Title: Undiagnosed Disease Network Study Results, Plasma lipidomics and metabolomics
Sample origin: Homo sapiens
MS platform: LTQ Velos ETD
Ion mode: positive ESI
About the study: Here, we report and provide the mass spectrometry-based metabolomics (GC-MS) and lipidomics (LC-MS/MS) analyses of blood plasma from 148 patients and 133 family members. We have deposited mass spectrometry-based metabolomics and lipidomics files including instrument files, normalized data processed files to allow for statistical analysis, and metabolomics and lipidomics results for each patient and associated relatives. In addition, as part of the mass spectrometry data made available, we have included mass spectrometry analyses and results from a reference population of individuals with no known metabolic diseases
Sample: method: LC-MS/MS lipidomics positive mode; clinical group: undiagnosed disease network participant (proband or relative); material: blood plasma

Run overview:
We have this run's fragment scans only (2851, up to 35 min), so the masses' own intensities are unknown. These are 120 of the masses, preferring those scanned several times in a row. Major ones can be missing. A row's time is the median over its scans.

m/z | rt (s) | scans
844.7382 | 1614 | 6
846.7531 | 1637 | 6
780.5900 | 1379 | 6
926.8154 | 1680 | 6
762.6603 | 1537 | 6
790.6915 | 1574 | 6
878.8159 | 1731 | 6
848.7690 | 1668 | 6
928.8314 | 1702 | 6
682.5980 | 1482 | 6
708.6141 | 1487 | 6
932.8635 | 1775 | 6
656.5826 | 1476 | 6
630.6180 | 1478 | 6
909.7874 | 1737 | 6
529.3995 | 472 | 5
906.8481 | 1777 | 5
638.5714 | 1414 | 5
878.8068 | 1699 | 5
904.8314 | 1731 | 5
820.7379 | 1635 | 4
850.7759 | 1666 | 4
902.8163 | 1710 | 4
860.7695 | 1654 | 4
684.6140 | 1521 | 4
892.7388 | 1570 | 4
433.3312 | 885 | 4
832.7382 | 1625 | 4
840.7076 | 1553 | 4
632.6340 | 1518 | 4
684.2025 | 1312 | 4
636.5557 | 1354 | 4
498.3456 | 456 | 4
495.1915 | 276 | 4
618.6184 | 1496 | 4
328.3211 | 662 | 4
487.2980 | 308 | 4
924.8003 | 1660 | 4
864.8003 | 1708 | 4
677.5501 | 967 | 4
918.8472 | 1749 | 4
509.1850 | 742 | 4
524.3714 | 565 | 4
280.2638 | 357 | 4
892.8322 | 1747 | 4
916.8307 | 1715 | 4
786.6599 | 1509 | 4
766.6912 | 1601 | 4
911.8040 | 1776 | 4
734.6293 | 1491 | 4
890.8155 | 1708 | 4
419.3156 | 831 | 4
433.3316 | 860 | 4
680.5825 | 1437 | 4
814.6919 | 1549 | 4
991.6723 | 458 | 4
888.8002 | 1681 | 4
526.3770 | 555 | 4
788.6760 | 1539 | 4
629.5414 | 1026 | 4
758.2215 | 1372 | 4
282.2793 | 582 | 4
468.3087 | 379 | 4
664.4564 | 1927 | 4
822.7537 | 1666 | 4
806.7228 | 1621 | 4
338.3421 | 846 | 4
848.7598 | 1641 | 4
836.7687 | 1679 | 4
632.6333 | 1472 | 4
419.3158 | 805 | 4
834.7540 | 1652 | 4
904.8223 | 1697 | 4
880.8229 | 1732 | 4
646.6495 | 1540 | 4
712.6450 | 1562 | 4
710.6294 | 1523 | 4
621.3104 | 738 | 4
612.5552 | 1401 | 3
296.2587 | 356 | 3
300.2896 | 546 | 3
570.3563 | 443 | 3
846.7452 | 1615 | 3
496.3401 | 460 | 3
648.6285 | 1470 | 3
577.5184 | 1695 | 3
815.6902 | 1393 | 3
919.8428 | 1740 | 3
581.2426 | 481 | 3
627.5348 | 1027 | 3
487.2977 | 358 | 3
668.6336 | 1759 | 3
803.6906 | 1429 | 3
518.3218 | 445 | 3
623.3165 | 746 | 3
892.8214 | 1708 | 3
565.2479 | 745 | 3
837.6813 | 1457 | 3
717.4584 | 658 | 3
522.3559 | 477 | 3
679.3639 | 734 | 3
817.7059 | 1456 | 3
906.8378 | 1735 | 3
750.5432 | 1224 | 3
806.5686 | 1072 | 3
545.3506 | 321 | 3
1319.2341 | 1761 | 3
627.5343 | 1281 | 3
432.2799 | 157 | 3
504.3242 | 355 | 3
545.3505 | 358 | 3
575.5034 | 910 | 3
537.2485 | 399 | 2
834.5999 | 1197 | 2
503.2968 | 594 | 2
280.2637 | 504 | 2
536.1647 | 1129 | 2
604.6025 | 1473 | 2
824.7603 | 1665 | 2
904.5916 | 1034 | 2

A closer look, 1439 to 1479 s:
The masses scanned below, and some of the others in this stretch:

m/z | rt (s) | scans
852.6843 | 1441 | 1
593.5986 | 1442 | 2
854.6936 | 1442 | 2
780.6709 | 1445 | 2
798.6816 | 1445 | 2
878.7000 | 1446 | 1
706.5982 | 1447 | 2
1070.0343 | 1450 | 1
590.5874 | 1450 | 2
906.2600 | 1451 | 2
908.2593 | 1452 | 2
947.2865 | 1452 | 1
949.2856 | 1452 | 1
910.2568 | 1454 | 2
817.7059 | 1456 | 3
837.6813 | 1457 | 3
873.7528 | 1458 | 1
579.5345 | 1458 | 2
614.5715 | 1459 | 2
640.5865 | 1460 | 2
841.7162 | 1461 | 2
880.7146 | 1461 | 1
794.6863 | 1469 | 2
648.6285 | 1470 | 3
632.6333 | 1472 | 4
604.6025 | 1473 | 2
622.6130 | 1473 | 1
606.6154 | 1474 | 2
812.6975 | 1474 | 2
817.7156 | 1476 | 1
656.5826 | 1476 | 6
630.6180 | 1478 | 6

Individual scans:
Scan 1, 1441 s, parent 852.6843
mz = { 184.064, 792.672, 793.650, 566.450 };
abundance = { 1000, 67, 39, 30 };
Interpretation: Tentative composition C50H95NO7P+. A better scan would help confirm this.

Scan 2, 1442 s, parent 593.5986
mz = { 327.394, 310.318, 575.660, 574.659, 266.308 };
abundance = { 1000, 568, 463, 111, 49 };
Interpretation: Composition C38H77N2O2+; not identified further. A better scan would help confirm this.

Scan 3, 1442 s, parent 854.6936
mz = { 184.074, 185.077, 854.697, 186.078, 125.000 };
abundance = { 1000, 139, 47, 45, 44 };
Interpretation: A weak lead: PC O-42:4, C50H94NO7P, [M+H]+. What was isolated is the M+2 isotope of that ion. (p = 0.53)

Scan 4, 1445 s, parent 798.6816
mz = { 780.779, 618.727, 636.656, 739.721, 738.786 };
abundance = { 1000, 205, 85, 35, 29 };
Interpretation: Composition C47H92NO8+; not identified further. A better scan would help confirm this. Much of the strong signal is not assigned to this ion.

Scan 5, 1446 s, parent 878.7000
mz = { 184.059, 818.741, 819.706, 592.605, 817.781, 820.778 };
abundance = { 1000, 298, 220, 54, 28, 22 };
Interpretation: Tentative composition C52H97NO7P+. A better scan would help confirm this.

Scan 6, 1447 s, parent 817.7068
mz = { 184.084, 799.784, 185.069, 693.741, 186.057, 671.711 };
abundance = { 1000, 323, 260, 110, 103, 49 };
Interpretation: Tentative composition C47H96N2O6P+. What was isolated is the M+2 isotope of that ion. (p = 0.59)

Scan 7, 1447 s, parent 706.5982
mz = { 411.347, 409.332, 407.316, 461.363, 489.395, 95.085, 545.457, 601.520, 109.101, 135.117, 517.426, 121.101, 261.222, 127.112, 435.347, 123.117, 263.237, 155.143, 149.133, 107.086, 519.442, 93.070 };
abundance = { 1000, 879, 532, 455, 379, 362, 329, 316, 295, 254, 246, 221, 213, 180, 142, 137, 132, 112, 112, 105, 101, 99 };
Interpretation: [M+NH4]+ of TG 40:3, C43H76O6 (rule-based lipid annotation).
Assigned peaks: 601.520: C39H69O4+; 545.457: C35H61O4+; 519.442: C33H59O4+; 517.426: C33H57O4+; 489.395: C31H53O4+; 461.363: C29H49O4+; 435.347: C27H47O4+; 411.347: C25H47O4+; 409.332: C25H45O4+; 407.316: C25H43O4+; 263.237: C18H31O+; 261.222: C18H29O+; 155.143: C10H19O+; 149.133: C11H17+; 135.117: C10H15+; 127.112: C8H15O+; 123.117: C9H15+; 121.101: C9H13+; 109.101: C8H13+; 107.086: C8H11+; 95.085: C7H11+; 93.070: C7H9+

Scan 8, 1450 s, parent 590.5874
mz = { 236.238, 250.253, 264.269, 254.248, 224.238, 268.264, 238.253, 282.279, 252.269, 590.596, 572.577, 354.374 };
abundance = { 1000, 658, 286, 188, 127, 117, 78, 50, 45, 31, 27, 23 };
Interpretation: Composition C39H76NO2+; not identified further. (p = 0.99). Class: Sphingolipids.
Assigned peaks: 282.279: C18H36NO+; 268.264: C17H34NO+; 264.269: C18H34N+; 254.248: C16H32NO+; 252.269: C17H34N+; 250.253: C17H32N+; 238.253: C16H32N+; 236.238: C16H30N+; 224.238: C15H30N+

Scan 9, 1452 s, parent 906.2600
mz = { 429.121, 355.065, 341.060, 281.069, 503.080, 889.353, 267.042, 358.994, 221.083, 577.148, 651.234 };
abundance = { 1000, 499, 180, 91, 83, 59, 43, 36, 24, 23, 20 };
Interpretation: Likely siloxane background ion. A better scan would help confirm this. (p = 0.93)

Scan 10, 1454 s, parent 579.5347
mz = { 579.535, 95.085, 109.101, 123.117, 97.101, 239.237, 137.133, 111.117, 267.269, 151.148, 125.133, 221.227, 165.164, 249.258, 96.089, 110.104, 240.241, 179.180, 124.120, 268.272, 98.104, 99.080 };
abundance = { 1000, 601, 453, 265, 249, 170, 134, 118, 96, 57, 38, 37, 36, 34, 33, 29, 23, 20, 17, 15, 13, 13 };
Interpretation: Tentative composition C37H71O4+.
Assigned peaks: 579.535: C37H71O4+ (precursor); 267.269: C18H35O+; 249.258: C18H33+; 239.237: C16H31O+; 221.227: C16H29+; 165.164: C12H21+; 151.148: C11H19+; 137.133: C10H17+; 125.133: C9H17+; 123.117: C9H15+; 111.117: C8H15+; 109.101: C8H13+; 97.101: C7H13+; 95.085: C7H11+

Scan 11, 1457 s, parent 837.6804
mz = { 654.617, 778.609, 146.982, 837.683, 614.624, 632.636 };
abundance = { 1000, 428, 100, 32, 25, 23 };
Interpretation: Probably SM 42:1;O2, C47H95N2O6P, as [M+Na]+. (p = 0.83).
Assigned peaks: 837.683: C47H95N2NaO6P+ (precursor); 778.609: C44H86NNaO6P+; 146.982: C2H5NaO4P+

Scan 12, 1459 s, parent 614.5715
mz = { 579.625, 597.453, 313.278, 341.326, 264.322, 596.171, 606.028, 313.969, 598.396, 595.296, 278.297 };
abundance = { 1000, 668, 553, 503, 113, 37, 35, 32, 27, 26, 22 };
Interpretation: Tentative composition C37H76NO5+.

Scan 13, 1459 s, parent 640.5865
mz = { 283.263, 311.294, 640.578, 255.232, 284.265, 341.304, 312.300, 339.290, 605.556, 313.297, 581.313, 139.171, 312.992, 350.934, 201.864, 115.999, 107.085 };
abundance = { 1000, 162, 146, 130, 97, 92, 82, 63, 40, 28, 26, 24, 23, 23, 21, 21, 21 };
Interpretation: Tentative composition C39H78NO5+.
Assigned peaks: 341.304: C21H41O3+; 339.290: C21H39O3+; 311.294: C20H39O2+; 283.263: C18H35O2+; 255.232: C16H31O2+

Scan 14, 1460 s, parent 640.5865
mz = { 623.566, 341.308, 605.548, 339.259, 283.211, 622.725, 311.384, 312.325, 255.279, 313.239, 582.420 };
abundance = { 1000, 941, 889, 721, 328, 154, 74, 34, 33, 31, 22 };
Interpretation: Composition C39H78NO5+; not identified further.

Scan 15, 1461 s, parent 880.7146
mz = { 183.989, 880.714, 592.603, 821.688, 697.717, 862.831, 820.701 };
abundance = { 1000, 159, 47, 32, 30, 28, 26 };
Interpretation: Tentative composition C52H99NO7P+. A better scan would help confirm this.

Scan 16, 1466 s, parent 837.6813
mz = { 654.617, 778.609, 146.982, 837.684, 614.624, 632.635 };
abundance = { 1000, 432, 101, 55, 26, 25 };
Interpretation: Probably SM 42:1;O2, C47H95N2O6P, as [M+Na]+. (p = 0.83).
Assigned peaks: 837.684: C47H95N2NaO6P+ (precursor); 778.609: C44H86NNaO6P+; 146.982: C2H5NaO4P+

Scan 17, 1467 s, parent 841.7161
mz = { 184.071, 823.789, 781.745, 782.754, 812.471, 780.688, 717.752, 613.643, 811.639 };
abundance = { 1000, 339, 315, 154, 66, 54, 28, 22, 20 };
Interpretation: Composition C49H98N2O6P+; not identified further.

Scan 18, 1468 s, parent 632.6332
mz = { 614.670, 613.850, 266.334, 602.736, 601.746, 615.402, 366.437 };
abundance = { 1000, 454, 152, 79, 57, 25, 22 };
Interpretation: Likely inorganic or metal-containing ion. (p = 0.65)

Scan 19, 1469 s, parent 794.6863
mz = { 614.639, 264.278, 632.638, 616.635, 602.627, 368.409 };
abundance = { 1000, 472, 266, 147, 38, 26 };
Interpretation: Composition C48H92NO7+; not identified further. A better scan would help confirm this.

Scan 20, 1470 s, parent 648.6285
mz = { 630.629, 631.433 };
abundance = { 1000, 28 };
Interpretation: Tentative composition C42H82NO3+. Much of the strong signal is not assigned to this ion.

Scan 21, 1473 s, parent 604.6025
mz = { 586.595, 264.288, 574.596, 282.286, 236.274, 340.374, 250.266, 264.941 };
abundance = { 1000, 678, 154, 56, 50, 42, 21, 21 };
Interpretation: Tentative composition C40H78NO2+. A better scan would help confirm this.

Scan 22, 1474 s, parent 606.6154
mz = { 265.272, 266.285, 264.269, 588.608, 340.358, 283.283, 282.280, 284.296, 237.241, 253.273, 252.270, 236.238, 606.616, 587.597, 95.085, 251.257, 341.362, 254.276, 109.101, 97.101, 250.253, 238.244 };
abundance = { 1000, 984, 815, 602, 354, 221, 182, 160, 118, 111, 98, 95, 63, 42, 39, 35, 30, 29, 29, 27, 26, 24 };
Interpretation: Tentative composition C40H80NO2+. A better scan would help confirm this. (p = 0.69).
Assigned peaks: 606.616: C40H80NO2+ (precursor); 588.608: C40H78NO+; 340.358: C22H46NO+; 284.296: C18H38NO+; 282.280: C18H36NO+; 266.285: C18H36N+; 264.269: C18H34N+; 252.270: C17H34N+; 236.238: C16H30N+
Possible structures for C40H79NO2 [M+H]+ (probability): N-[(E,2S,3R)-3-hydroxyoctadec-4-en-2-yl]docosanamide, CCCCCCCCCCCCCC=CC(O)C(C)NC(=O)CCCCCCCCCCCCCCCCCCCCC 0.26; not listed 0.74

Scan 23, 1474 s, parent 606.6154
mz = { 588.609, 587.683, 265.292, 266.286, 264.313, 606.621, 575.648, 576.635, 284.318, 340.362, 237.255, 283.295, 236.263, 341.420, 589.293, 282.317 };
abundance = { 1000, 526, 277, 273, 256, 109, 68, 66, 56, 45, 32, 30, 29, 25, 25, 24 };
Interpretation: Tentative composition C40H80NO2+. A better scan would help confirm this.

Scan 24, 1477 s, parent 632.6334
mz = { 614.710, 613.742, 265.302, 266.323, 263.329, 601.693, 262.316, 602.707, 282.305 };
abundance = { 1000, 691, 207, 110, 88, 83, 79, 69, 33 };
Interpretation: Composition C42H82NO2+; not identified further. A better scan would help confirm this. Much of the strong signal is not assigned to this ion.

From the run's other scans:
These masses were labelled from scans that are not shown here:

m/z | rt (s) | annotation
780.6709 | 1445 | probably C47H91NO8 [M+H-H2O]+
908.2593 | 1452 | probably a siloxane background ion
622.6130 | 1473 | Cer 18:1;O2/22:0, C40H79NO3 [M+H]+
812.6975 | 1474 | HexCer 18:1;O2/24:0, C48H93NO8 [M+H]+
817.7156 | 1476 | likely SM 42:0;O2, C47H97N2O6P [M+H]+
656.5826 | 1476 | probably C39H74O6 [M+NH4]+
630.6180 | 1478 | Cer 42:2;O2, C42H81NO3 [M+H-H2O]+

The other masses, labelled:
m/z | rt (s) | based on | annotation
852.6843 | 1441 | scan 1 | tentatively C50H95NO7P+
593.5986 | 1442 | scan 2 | probably C38H77N2O2+
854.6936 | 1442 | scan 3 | perhaps an isotope peak of C50H95NO7P+
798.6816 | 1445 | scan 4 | probably C47H92NO8+ (the spectrum may be mixed)
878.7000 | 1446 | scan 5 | tentatively C52H97NO7P+
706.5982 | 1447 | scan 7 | TG 40:3, C43H76O6 [M+NH4]+
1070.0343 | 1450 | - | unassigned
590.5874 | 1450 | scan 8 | C39H76NO2+
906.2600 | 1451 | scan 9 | probably a siloxane background ion
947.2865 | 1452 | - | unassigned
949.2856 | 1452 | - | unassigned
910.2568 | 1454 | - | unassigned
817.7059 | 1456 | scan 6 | perhaps an isotope peak of C47H96N2O6P+
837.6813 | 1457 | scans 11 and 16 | likely SM 42:1;O2, C47H95N2O6P [M+Na]+
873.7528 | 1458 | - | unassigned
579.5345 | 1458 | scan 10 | tentatively C37H71O4+
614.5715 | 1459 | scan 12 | tentatively C37H76NO5+
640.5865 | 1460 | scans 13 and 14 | tentatively C39H78NO5+
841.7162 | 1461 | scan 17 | probably C49H98N2O6P+
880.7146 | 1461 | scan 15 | tentatively C52H99NO7P+
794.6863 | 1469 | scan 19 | probably C48H92NO7+
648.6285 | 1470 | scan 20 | tentatively C42H82NO3+ (the spectrum may be mixed)
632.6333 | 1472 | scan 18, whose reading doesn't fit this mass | unassigned
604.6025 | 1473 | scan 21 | tentatively C40H78NO2+
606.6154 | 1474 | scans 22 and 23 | tentatively C40H80NO2+